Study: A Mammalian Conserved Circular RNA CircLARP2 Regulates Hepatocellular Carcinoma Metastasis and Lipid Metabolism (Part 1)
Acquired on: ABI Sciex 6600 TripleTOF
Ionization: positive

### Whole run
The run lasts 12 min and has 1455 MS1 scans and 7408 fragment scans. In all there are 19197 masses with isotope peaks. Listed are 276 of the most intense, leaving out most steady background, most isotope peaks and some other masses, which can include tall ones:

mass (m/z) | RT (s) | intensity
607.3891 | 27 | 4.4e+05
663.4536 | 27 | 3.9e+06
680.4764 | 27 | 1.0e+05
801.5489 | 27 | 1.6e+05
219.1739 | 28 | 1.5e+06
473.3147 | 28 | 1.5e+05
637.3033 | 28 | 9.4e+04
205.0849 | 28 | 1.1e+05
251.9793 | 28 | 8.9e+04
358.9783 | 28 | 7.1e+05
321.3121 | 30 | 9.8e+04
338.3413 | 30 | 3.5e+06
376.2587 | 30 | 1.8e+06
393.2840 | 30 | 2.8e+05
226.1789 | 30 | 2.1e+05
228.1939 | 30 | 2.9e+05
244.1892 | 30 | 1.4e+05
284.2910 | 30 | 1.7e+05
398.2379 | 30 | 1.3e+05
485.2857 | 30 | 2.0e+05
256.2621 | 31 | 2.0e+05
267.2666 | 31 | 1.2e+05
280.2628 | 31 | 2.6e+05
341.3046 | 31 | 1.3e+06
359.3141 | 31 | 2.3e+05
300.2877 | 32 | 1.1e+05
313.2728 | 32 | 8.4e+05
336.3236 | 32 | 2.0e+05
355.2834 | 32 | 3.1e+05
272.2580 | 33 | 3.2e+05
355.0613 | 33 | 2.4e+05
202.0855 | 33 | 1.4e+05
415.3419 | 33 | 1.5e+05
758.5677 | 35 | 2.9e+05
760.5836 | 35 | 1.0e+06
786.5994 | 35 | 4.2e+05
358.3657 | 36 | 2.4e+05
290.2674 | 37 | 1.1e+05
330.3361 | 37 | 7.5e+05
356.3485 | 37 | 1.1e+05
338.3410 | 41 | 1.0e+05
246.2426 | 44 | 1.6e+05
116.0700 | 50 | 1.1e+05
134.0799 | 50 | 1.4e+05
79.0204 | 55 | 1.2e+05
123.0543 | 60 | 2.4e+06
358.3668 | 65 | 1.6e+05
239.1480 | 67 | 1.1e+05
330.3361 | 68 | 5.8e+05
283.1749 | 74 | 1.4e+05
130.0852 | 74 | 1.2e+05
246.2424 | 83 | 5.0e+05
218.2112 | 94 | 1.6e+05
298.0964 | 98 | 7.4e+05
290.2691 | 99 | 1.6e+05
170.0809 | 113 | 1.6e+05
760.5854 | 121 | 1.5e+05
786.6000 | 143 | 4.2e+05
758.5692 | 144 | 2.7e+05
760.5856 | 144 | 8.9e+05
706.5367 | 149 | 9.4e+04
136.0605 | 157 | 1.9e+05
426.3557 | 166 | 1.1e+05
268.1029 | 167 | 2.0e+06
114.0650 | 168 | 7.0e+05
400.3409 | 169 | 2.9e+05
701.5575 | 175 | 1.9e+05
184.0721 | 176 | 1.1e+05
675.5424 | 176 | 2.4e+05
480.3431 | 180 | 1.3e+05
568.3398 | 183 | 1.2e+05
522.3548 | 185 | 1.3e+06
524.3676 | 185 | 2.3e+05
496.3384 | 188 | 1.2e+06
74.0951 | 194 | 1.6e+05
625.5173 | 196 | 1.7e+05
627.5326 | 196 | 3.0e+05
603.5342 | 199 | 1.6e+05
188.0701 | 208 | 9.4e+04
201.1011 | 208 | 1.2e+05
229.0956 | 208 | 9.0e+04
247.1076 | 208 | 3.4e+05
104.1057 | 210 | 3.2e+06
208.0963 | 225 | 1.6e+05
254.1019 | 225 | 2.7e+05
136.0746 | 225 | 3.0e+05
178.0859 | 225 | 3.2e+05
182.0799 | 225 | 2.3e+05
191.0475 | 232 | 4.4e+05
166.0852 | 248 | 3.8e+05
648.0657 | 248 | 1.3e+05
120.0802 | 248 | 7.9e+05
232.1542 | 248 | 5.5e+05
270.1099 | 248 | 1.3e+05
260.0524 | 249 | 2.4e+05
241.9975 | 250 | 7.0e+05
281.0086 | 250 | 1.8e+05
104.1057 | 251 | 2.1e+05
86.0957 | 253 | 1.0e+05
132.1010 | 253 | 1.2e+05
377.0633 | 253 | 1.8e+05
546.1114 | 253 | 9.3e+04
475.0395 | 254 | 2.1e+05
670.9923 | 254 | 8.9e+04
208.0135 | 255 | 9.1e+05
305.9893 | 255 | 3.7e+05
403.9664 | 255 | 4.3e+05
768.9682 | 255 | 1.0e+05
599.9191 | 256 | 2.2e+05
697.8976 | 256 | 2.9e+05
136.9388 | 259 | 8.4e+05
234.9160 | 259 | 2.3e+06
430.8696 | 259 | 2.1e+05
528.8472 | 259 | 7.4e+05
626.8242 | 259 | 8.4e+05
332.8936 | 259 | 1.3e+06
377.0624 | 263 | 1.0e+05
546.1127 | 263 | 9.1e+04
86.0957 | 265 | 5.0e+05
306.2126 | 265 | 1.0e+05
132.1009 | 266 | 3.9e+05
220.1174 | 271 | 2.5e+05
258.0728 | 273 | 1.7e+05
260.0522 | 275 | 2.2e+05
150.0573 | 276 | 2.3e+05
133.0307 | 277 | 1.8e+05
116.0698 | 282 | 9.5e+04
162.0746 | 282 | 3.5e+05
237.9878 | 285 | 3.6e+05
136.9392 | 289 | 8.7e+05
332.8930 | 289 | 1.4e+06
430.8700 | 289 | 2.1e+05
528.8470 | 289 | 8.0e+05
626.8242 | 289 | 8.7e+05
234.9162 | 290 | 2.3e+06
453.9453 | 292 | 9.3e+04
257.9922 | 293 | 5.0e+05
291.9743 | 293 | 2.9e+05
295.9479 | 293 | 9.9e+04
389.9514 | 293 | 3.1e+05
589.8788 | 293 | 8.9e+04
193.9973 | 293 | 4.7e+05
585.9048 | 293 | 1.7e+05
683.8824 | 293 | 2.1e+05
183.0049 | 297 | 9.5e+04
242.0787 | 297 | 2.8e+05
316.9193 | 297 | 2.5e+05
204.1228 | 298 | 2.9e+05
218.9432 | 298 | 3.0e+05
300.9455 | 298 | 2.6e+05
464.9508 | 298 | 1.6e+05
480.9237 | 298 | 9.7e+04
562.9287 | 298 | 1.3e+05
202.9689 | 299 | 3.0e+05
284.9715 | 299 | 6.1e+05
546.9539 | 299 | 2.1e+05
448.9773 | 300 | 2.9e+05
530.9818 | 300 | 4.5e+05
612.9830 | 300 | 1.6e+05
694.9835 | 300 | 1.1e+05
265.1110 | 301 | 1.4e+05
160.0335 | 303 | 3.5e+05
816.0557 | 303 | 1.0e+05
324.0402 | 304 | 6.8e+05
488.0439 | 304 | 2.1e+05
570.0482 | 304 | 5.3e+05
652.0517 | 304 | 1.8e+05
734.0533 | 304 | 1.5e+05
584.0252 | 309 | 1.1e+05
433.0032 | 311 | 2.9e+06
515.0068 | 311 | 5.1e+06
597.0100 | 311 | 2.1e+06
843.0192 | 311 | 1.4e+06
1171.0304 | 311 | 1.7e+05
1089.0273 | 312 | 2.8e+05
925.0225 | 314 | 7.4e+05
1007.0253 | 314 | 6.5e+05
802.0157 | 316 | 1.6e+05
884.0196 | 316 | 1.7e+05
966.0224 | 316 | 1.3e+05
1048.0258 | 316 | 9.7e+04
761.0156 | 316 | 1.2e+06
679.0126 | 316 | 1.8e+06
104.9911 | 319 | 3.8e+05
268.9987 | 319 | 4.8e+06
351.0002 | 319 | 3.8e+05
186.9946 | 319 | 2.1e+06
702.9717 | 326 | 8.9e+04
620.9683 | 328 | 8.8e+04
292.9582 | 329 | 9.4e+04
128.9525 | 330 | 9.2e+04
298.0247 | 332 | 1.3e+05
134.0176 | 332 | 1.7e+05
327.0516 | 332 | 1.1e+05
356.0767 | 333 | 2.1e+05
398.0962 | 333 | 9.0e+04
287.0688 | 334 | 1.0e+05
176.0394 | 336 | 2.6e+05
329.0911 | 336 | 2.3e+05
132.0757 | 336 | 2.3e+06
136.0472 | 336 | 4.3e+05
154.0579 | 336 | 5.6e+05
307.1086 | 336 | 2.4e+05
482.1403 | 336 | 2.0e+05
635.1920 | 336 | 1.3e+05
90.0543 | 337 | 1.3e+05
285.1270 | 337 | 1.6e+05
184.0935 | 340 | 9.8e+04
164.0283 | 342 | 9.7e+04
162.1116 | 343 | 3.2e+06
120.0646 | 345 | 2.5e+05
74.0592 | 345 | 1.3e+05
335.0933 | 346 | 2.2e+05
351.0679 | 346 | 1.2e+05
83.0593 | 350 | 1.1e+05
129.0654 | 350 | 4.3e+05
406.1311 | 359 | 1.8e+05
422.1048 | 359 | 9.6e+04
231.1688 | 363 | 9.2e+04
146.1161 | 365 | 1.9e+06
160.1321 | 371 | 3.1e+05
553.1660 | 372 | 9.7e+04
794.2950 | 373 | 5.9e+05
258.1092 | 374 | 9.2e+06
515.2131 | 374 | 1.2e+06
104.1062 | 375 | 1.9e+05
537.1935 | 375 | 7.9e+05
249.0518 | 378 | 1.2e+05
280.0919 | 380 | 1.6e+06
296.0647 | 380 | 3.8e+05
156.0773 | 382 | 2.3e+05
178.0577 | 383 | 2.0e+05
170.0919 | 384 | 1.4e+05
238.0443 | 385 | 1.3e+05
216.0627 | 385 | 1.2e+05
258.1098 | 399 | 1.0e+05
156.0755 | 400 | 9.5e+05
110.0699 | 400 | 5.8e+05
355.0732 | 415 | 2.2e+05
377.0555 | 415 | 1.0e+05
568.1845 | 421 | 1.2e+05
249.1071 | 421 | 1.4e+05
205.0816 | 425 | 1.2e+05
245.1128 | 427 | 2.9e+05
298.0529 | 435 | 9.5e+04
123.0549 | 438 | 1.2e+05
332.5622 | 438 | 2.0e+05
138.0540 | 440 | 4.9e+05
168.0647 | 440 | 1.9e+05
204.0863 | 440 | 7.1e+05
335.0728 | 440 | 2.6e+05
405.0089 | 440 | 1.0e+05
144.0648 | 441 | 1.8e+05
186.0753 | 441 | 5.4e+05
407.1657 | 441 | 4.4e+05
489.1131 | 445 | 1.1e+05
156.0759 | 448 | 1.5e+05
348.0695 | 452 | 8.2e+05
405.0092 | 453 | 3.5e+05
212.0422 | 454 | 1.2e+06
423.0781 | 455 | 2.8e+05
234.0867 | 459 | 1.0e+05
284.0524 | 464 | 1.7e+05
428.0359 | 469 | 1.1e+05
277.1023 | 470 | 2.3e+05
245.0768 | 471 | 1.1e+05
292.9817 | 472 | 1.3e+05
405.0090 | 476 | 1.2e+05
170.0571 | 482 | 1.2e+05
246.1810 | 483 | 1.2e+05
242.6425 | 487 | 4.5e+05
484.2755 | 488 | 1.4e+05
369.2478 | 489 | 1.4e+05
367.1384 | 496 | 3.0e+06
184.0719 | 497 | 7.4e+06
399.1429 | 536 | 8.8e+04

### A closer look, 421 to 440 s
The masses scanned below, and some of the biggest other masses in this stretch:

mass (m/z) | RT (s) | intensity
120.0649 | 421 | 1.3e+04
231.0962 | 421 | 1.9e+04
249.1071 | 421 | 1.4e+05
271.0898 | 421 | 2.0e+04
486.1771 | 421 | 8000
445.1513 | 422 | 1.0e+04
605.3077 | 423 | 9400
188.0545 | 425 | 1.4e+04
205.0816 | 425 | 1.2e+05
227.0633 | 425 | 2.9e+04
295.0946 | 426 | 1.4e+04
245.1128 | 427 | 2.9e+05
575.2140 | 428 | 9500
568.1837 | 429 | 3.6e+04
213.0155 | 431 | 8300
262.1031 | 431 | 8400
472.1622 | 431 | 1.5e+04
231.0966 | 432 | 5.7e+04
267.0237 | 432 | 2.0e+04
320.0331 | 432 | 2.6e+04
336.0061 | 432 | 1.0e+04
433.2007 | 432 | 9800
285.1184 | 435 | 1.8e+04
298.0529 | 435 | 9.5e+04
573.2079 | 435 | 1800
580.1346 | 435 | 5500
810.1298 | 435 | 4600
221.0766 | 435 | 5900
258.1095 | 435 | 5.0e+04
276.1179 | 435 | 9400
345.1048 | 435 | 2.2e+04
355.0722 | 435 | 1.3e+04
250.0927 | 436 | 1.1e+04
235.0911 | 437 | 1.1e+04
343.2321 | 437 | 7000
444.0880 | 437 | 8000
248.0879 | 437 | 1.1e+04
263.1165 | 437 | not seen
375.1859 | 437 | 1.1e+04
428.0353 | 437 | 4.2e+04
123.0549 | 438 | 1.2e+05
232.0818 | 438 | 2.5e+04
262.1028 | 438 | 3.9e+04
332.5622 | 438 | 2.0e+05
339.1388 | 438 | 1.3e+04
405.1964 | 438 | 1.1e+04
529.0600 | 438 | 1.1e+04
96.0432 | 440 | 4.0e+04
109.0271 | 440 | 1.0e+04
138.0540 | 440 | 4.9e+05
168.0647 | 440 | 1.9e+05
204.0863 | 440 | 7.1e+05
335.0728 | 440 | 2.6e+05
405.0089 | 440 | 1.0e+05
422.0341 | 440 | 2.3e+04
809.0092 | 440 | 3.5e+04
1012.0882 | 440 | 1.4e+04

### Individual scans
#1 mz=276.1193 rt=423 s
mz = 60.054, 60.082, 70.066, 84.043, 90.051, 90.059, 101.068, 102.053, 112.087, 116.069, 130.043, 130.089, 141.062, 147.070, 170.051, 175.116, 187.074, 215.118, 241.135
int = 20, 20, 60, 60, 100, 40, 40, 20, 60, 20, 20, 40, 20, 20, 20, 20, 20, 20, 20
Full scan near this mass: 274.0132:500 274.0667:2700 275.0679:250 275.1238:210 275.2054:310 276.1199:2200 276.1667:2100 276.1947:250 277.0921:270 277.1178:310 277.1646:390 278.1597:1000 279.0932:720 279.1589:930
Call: Best ion formula, uncertain: C10H18N3O6+. The spectrum may be mixed.

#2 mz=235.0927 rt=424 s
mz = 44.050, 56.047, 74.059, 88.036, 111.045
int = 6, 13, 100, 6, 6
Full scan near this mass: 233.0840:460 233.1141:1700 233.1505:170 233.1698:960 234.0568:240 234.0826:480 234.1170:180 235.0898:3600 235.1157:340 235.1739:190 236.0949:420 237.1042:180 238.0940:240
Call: Best ion formula, uncertain: C8H15N2O6+.
Peak assignments: 111.045 C6H7O2+ (loss of C2H8N2O4); 74.059 C3H8NO+ (loss of C5H7NO5); 44.050 C2H6N+ (loss of C6H9NO6)
Chance of each structure for C8H14N2O6 [M+H]+: Ethylenediaminetriacetic acid, O=C(O)CNCCN(CC(=O)O)CC(=O)O, p=47%; Thr-Asp, CC(O)C(N)C(=O)NC(CC(=O)O)C(=O)O, p=5%; other, p=48%

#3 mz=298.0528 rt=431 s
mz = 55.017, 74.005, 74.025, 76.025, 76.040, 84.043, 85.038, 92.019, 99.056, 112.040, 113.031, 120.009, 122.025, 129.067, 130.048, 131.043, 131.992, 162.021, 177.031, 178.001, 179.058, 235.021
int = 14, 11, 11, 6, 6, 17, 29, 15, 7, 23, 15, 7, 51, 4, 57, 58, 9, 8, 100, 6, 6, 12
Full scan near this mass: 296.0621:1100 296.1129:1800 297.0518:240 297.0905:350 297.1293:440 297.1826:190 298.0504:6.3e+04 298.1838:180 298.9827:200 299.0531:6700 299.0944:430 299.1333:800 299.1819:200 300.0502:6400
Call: Best ion formula, uncertain: C8H16N3O5S2+. A better scan would help confirm this.

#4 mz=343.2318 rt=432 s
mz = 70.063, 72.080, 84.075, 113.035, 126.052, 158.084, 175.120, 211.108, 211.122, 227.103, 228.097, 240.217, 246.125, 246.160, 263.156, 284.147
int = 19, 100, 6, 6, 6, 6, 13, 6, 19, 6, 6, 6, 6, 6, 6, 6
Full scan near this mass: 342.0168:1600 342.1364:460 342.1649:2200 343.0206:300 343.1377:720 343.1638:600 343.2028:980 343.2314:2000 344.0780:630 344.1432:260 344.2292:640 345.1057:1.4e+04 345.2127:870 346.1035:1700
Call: Small ions: 72.080 C4H10N+. Ranked ion formulas (unconfirmed): C16H31N4O4+ 0.13. The spectrum may be mixed.

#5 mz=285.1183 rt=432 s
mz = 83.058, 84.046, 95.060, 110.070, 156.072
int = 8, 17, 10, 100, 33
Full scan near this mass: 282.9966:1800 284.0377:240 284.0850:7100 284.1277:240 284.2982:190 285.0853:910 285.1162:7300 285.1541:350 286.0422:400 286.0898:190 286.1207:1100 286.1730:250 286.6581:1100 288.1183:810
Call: Ion C11H17N4O5+, likely [M+H]+ of C11H16N4O5; structure open.
Peak assignments: 110.070 C5H8N3+ (loss of C6H9NO5); 95.060 C5H7N2+ (loss of C6H10N2O5); 84.046 C4H6NO+
Chance of each structure for C11H16N4O5 [M+H]+: Glutamylhistidine, NC(CCC(=O)O)C(=O)NC(Cc1c[nH]cn1)C(=O)O, p=23%; other, p=77%

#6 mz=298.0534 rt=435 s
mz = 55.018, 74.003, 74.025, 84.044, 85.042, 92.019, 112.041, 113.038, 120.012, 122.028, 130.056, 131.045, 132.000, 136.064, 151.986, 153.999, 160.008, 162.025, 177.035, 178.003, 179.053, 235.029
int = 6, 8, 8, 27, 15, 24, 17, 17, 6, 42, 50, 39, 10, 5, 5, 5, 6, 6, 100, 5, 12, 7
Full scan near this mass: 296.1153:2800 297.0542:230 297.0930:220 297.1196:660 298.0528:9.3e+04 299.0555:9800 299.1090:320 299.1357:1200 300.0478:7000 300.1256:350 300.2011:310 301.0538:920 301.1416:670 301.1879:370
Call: Composition C8H16N3O5S2+; not identified further.

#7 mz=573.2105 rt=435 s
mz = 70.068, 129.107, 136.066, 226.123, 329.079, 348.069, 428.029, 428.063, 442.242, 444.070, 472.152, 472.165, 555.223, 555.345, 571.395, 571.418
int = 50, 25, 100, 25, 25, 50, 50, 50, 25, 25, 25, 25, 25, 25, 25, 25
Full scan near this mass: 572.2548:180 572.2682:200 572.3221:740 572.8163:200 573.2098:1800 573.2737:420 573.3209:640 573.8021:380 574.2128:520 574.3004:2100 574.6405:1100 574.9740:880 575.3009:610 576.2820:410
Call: Best ion formula, uncertain: C20H34N6NaO12+. Another ion of the same compound would help confirm this. The spectrum may be mixed.

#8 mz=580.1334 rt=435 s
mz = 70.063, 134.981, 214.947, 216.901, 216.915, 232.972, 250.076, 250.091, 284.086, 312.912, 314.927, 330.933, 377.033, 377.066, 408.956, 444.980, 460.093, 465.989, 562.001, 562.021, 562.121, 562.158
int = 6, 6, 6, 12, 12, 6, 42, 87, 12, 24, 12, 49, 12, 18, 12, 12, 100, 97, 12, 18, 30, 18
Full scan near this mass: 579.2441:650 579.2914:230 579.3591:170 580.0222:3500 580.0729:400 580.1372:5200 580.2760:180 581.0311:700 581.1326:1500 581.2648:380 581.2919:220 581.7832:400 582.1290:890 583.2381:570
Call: Neutral losses: H2O to 562.121.

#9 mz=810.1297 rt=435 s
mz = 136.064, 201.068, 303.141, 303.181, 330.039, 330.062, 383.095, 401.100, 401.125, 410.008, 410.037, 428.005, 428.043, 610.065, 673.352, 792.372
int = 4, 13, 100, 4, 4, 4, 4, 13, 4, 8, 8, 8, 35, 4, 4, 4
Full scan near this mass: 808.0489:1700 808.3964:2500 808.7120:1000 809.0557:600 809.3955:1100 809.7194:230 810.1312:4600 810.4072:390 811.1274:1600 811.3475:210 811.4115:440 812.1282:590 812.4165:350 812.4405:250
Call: Ion C23H39N7O17P3S+, likely [M+H]+ of C23H38N7O17P3S; structure open. A better scan would help confirm this.
Chance of each structure for C23H38N7O17P3S [M+H]+: Acetyl-CoA, CC(=O)SCCNC(=O)CCNC(=O)C(O)C(C)(C)COP(=O)(O)OP(=O)(O)OCC1OC(n2cnc3c(N)ncnc32)C(O)C1OP(=O)(O)O, p=12%; CC(C)(COP(=O)(O)OP(=O)(O)OCC1OC(n2cnc3c(N)ncnc32)C(O)C1OP(=O)(O)O)C(O)C(=O)NCCC(=O)NCCSCC=O, p=7%; CC(=O)SCCNC(=O)CCNC(=O)C(O)C(C)(C)COP(=O)(O)OP(=O)(O)OCC1OC(n2cnc3c(N)ncnc32)C(OP(=O)(O)O)C1O, p=7%; other, p=74%

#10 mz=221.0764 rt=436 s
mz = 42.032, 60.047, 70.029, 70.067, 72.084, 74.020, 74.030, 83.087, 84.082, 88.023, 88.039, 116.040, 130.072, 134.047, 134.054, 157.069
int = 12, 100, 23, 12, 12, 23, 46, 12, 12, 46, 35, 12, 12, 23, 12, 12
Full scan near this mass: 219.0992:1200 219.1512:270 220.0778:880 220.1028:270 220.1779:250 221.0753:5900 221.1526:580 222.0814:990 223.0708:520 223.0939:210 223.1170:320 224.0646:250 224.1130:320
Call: Small ions: 88.039 C3H6NO2+, 70.029 C3H4NO+, 42.032 C2H4N+.

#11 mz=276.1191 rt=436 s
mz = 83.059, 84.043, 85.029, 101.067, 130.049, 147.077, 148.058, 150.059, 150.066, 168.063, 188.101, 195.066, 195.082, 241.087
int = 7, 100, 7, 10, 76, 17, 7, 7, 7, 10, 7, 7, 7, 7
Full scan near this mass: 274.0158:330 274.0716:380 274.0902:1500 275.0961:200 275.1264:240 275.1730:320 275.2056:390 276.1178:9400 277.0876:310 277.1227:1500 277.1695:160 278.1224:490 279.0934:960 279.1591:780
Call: Composition C10H18N3O6+; not identified further. Class: Carboxylic acids and derivatives.
Peak assignments: 188.101 C7H14N3O3+ (loss of C3H4O3); 150.066 C7H8N3O+; 147.077 C5H11N2O3+ (loss of C5H7NO3); 130.049 C5H8NO3+ (loss of C5H10N2O3); 85.029 C4H5O2+ (loss of C6H13N3O4); 84.043 C4H6NO+ (loss of C6H12N2O5); 83.059 C4H7N2+ (loss of C6H11NO6)

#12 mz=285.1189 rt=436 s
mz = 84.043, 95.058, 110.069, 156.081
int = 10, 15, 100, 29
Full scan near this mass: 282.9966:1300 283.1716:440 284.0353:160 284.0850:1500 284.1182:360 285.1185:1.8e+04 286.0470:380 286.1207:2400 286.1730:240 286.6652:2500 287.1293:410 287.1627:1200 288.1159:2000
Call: Best ion formula, uncertain: C11H17N4O5+. The call may need more than this one scan.

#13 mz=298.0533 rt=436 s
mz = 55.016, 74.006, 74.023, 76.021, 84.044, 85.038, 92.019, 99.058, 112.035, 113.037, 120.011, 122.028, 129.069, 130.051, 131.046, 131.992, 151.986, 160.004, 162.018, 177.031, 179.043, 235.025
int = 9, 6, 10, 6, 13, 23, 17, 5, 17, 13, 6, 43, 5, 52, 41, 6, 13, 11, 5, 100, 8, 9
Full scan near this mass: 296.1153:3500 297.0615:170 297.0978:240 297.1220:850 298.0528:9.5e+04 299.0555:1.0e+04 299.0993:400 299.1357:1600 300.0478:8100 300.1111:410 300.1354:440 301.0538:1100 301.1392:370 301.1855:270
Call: Likely Cystinylglycine, NC(CSSCC(N)C(=O)NCC(=O)O)C(=O)O or a close isomer (C8H15N3O5S2, [M+H]+). Class: Carboxylic acids and derivatives.
Peak assignments: 177.031 C5H9N2O3S+ (loss of C3H7NO2S); 160.004 C5H6NO3S+ (loss of C3H10N2O2S); 131.046 C4H7N2O3+ (loss of C4H9NO2S2); 130.051 C5H8NO3+ (loss of C3H8N2O2S2); 122.028 C3H8NO2S+ (loss of C5H8N2O3S); 120.011 C3H6NO2S+ (loss of C5H10N2O3S); 84.044 C4H6NO+; 76.021 C2H6NS+; 74.023 C2H4NO2+; 74.006 C2H4NS+

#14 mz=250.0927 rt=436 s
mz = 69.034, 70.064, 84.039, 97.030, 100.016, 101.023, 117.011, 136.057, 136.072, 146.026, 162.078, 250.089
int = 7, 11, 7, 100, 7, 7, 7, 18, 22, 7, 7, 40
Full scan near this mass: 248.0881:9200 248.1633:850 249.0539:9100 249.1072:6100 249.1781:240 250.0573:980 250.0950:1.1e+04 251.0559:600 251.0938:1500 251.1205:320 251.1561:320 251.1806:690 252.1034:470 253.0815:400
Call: Composition C10H12N5O3+; not identified further. A better scan would help confirm this.

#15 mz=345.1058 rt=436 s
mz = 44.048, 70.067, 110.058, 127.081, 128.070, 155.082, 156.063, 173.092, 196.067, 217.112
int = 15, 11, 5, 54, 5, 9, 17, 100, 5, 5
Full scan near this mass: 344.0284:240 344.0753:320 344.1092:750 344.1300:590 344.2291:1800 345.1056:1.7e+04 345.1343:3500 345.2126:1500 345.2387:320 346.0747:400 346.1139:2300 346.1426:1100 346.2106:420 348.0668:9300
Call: Ion C10H22N2O9P+, likely [M+H]+ of C10H21N2O9P; structure open. A better scan would help confirm this.
Peak assignments: 173.092 C7H13N2O3+ (loss of C3H9O6P); 128.070 C6H10NO2+; 44.048 C2H6N+
Chance of each structure for C10H21N2O9P [M+H]+: NC(CCC(=O)NCCOP(=O)(O)OCC(O)CO)C(=O)O (in silico), p=17%; other, p=83%

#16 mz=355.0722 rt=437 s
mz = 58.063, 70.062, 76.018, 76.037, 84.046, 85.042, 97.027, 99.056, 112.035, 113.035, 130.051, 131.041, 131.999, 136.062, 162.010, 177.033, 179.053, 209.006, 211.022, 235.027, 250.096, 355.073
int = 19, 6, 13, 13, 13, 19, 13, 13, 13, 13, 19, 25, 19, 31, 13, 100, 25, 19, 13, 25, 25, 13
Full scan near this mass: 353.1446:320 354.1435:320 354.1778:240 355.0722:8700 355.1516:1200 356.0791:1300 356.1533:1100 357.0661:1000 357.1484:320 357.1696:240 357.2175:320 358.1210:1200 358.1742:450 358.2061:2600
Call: Tentatively Cys-Gly disulfide, NC(CSSCC(N)C(=O)NCC(=O)O)C(=O)NCC(=O)O or a related isomer (C10H18N4O6S2, [M+H]+). Class: Carboxylic acids and derivatives. A better scan would help confirm this.
Peak assignments: 355.073 C10H19N4O6S2+ precursor; 209.006 C5H9N2O3S2+ (loss of C5H10N2O3); 177.033 C5H9N2O3S+ (loss of C5H10N2O3S); 162.010 C7H4N3S+; 130.051 C5H8NO3+; 113.035 C4H5N2O2+; 99.056 C4H7N2O+; 84.046 C4H6NO+

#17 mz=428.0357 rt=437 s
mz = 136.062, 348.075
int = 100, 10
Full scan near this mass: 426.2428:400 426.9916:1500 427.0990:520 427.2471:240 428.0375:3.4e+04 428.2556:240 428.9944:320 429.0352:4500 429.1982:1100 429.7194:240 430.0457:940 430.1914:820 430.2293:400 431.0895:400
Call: Likely Adenosine 5'-diphosphate, Nc1ncnc2c1ncn2C1OC(COP(=O)(O)OP(=O)(O)O)C(O)C1O or a close isomer (C10H15N5O10P2, [M+H]+).
Chance of each structure for C10H15N5O10P2 [M+H]+: Adenosine 5'-diphosphate, Nc1ncnc2c1ncn2C1OC(COP(=O)(O)OP(=O)(O)O)C(O)C1O, p=35%; Adenosine 3',5'-diphosphate, Nc1ncnc2c1ncn2C1OC(COP(=O)(O)O)C(OP(=O)(O)O)C1O, p=5%; other, p=60%

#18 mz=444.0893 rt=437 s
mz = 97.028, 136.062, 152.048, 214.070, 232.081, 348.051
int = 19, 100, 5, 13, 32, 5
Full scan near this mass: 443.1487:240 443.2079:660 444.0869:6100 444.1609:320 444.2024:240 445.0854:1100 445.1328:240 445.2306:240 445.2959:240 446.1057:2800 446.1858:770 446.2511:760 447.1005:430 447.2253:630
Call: Ranked ion formulas (unconfirmed): C17H22N3O7S2+ 0.10.

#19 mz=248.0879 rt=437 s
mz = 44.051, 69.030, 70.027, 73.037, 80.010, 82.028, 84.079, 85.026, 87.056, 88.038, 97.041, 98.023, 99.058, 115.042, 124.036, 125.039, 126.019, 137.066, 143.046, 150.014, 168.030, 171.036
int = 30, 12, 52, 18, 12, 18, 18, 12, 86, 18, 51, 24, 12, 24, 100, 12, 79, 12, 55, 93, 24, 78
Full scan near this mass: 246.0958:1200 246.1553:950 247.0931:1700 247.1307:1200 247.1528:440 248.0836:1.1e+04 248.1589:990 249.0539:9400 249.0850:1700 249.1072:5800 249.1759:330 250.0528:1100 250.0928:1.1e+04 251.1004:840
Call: Small ions: 126.019 C5H4NO3+, 98.023 C4H4NO2+, 97.041 C4H5N2O+, 88.038 C3H6NO2+, 87.056 C3H7N2O+.

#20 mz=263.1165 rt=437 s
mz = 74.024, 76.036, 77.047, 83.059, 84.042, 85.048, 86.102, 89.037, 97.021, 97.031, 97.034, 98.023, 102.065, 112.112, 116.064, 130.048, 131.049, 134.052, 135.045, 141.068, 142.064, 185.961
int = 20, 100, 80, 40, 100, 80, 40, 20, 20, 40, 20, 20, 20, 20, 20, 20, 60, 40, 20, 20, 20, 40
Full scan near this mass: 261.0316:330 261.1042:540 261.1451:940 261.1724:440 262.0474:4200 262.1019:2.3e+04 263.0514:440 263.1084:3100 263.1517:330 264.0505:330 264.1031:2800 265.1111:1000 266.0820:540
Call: Small ions: 112.112 C7H14N+, 98.023 C4H4NO2+, 74.024 C2H4NO2+.

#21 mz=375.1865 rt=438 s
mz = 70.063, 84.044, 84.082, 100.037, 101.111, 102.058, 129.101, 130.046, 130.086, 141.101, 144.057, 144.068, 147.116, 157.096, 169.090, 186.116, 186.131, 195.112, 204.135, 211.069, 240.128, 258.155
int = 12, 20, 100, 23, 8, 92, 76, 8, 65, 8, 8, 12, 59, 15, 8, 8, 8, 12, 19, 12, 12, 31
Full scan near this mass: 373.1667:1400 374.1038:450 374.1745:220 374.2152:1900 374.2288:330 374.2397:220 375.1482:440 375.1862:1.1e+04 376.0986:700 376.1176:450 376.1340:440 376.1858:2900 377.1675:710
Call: Best ion formula, uncertain: C15H27N4O7+. A better scan would help confirm this.
Peak assignments: 211.069 C9H11N2O4+ (loss of C6H16N2O3); 204.135 C8H18N3O3+ (loss of C7H9NO4); 195.112 C10H15N2O2+ (loss of C5H12N2O5); 157.096 C7H13N2O2+; 147.116 C11H15+; 141.101 C7H13N2O+; 130.086 C6H12NO2+; 129.101 C6H13N2O+; 84.082 C5H10N+; 84.044 C4H6NO+

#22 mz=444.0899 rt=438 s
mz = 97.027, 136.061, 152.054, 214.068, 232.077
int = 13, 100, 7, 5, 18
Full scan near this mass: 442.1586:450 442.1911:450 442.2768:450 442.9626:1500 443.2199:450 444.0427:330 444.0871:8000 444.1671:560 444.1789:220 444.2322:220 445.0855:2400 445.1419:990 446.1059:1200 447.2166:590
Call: Ranked ion formulas (unconfirmed): C17H22N3O7S2+ 0.12.

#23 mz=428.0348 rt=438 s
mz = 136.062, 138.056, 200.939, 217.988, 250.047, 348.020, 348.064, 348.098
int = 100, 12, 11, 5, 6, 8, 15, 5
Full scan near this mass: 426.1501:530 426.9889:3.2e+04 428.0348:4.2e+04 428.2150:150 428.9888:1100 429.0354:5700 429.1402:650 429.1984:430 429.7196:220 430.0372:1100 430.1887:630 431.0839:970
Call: Likely Adenosine 5'-diphosphate, Nc1ncnc2c1ncn2C1OC(COP(=O)(O)OP(=O)(O)O)C(O)C1O or a close isomer (C10H15N5O10P2, [M+H]+).
Chance of each structure for C10H15N5O10P2 [M+H]+: Adenosine 5'-diphosphate, Nc1ncnc2c1ncn2C1OC(COP(=O)(O)OP(=O)(O)O)C(O)C1O, p=26%; adenosine-2'-5'-diphosphate, Nc1ncnc2c1ncn2C1OC(COP(=O)(O)O)C(O)C1OP(=O)(O)O, p=19%; Adenosine 3',5'-diphosphate, Nc1ncnc2c1ncn2C1OC(COP(=O)(O)O)C(OP(=O)(O)O)C1O, p=13%; Nc1ncnc2c1ncn2C1OC(CO)C(O)C1OP(=O)(O)OP(=O)(O)O, p=7%; Nc1ncnc2c1ncn2C1OC(CO)C(OP(=O)(O)OP(=O)(O)O)C1O, p=5%; other, p=30%

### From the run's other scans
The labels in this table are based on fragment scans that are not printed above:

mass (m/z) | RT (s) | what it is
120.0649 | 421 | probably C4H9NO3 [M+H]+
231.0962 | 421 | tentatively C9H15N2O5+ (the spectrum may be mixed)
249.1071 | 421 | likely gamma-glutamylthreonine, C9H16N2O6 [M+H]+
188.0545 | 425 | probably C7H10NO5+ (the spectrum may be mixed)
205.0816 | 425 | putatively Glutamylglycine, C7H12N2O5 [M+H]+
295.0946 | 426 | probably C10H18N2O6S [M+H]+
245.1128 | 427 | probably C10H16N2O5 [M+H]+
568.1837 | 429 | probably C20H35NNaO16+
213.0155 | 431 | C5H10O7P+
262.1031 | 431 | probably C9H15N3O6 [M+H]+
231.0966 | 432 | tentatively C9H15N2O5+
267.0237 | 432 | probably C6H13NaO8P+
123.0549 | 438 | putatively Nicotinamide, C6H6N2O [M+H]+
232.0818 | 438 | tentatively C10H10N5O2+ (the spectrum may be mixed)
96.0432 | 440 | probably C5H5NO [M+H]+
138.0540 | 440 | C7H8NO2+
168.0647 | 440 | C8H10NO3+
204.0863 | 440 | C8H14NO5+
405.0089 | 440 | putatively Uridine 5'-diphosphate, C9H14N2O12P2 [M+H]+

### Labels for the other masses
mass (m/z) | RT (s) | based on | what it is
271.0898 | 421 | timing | probably [M+Na]+ of the molecule that gives 249.1071 (likely gamma-glutamylthreonine)
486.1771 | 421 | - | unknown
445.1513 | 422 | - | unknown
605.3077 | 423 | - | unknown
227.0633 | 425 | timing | probably [M+Na]+ of the molecule that gives 205.0816 (putatively Glutamylglycine)
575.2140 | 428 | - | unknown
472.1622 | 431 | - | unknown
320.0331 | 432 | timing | probably [M+Na]+ of the molecule that gives 298.0529 (likely Cystinylglycine or an isomer)
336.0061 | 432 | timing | probably [M+K]+ of the molecule that gives 298.0529 (likely Cystinylglycine or an isomer)
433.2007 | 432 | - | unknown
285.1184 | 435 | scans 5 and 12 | probably C11H16N4O5 [M+H]+
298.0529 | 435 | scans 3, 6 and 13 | likely Cystinylglycine or an isomer, C8H15N3O5S2 [M+H]+
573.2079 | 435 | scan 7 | tentatively C20H34N6NaO12+ (the spectrum may be mixed)
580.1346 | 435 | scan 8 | unknown
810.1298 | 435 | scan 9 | probably C23H38N7O17P3S [M+H]+
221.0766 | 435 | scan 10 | unknown
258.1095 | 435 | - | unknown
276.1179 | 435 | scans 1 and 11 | tentatively C10H18N3O6+ (the spectrum may be mixed)
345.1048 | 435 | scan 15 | probably C10H21N2O9P [M+H]+
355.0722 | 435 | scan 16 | tentatively Cys-Gly disulfide or an isomer, C10H18N4O6S2 [M+H]+
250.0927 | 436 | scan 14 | probably C10H12N5O3+
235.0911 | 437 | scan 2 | tentatively C8H15N2O6+
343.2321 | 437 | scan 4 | unknown
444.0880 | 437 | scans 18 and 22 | unknown
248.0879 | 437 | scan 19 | unknown
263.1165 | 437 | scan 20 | unknown
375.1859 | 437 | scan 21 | tentatively C15H27N4O7+
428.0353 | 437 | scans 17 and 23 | likely Adenosine 5'-diphosphate or an isomer, C10H15N5O10P2 [M+H]+
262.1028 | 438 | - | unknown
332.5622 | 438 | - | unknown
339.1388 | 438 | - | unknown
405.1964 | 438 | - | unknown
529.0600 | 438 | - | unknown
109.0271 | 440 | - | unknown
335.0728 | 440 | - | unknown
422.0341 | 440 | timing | probably [M+NH4]+ of the molecule that gives 405.0089 (putatively Uridine 5'-diphosphate)
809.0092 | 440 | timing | probably [2M+H]+ of the molecule that gives 405.0089 (putatively Uridine 5'-diphosphate)
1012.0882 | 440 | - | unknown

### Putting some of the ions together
- At 421 s, 2 masses probably come from one molecule, likely gamma-glutamylthreonine (C9H16N2O6): 249.1071 [M+H]+ and 271.0898 [M+Na]+.
- At 425 s, 2 masses probably come from one molecule, putatively Glutamylglycine (C7H12N2O5): 205.0816 [M+H]+ and 227.0633 [M+Na]+.
- At 435 s, 3 masses probably come from one molecule, likely Cystinylglycine or an isomer (C8H15N3O5S2): 298.0529 [M+H]+, 320.0331 [M+Na]+ and 336.0061 [M+K]+.
- At 440 s, 3 masses probably come from one molecule, putatively Uridine 5'-diphosphate (C9H14N2O12P2): 405.0089 [M+H]+, 422.0341 [M+NH4]+ and 809.0092 [2M+H]+.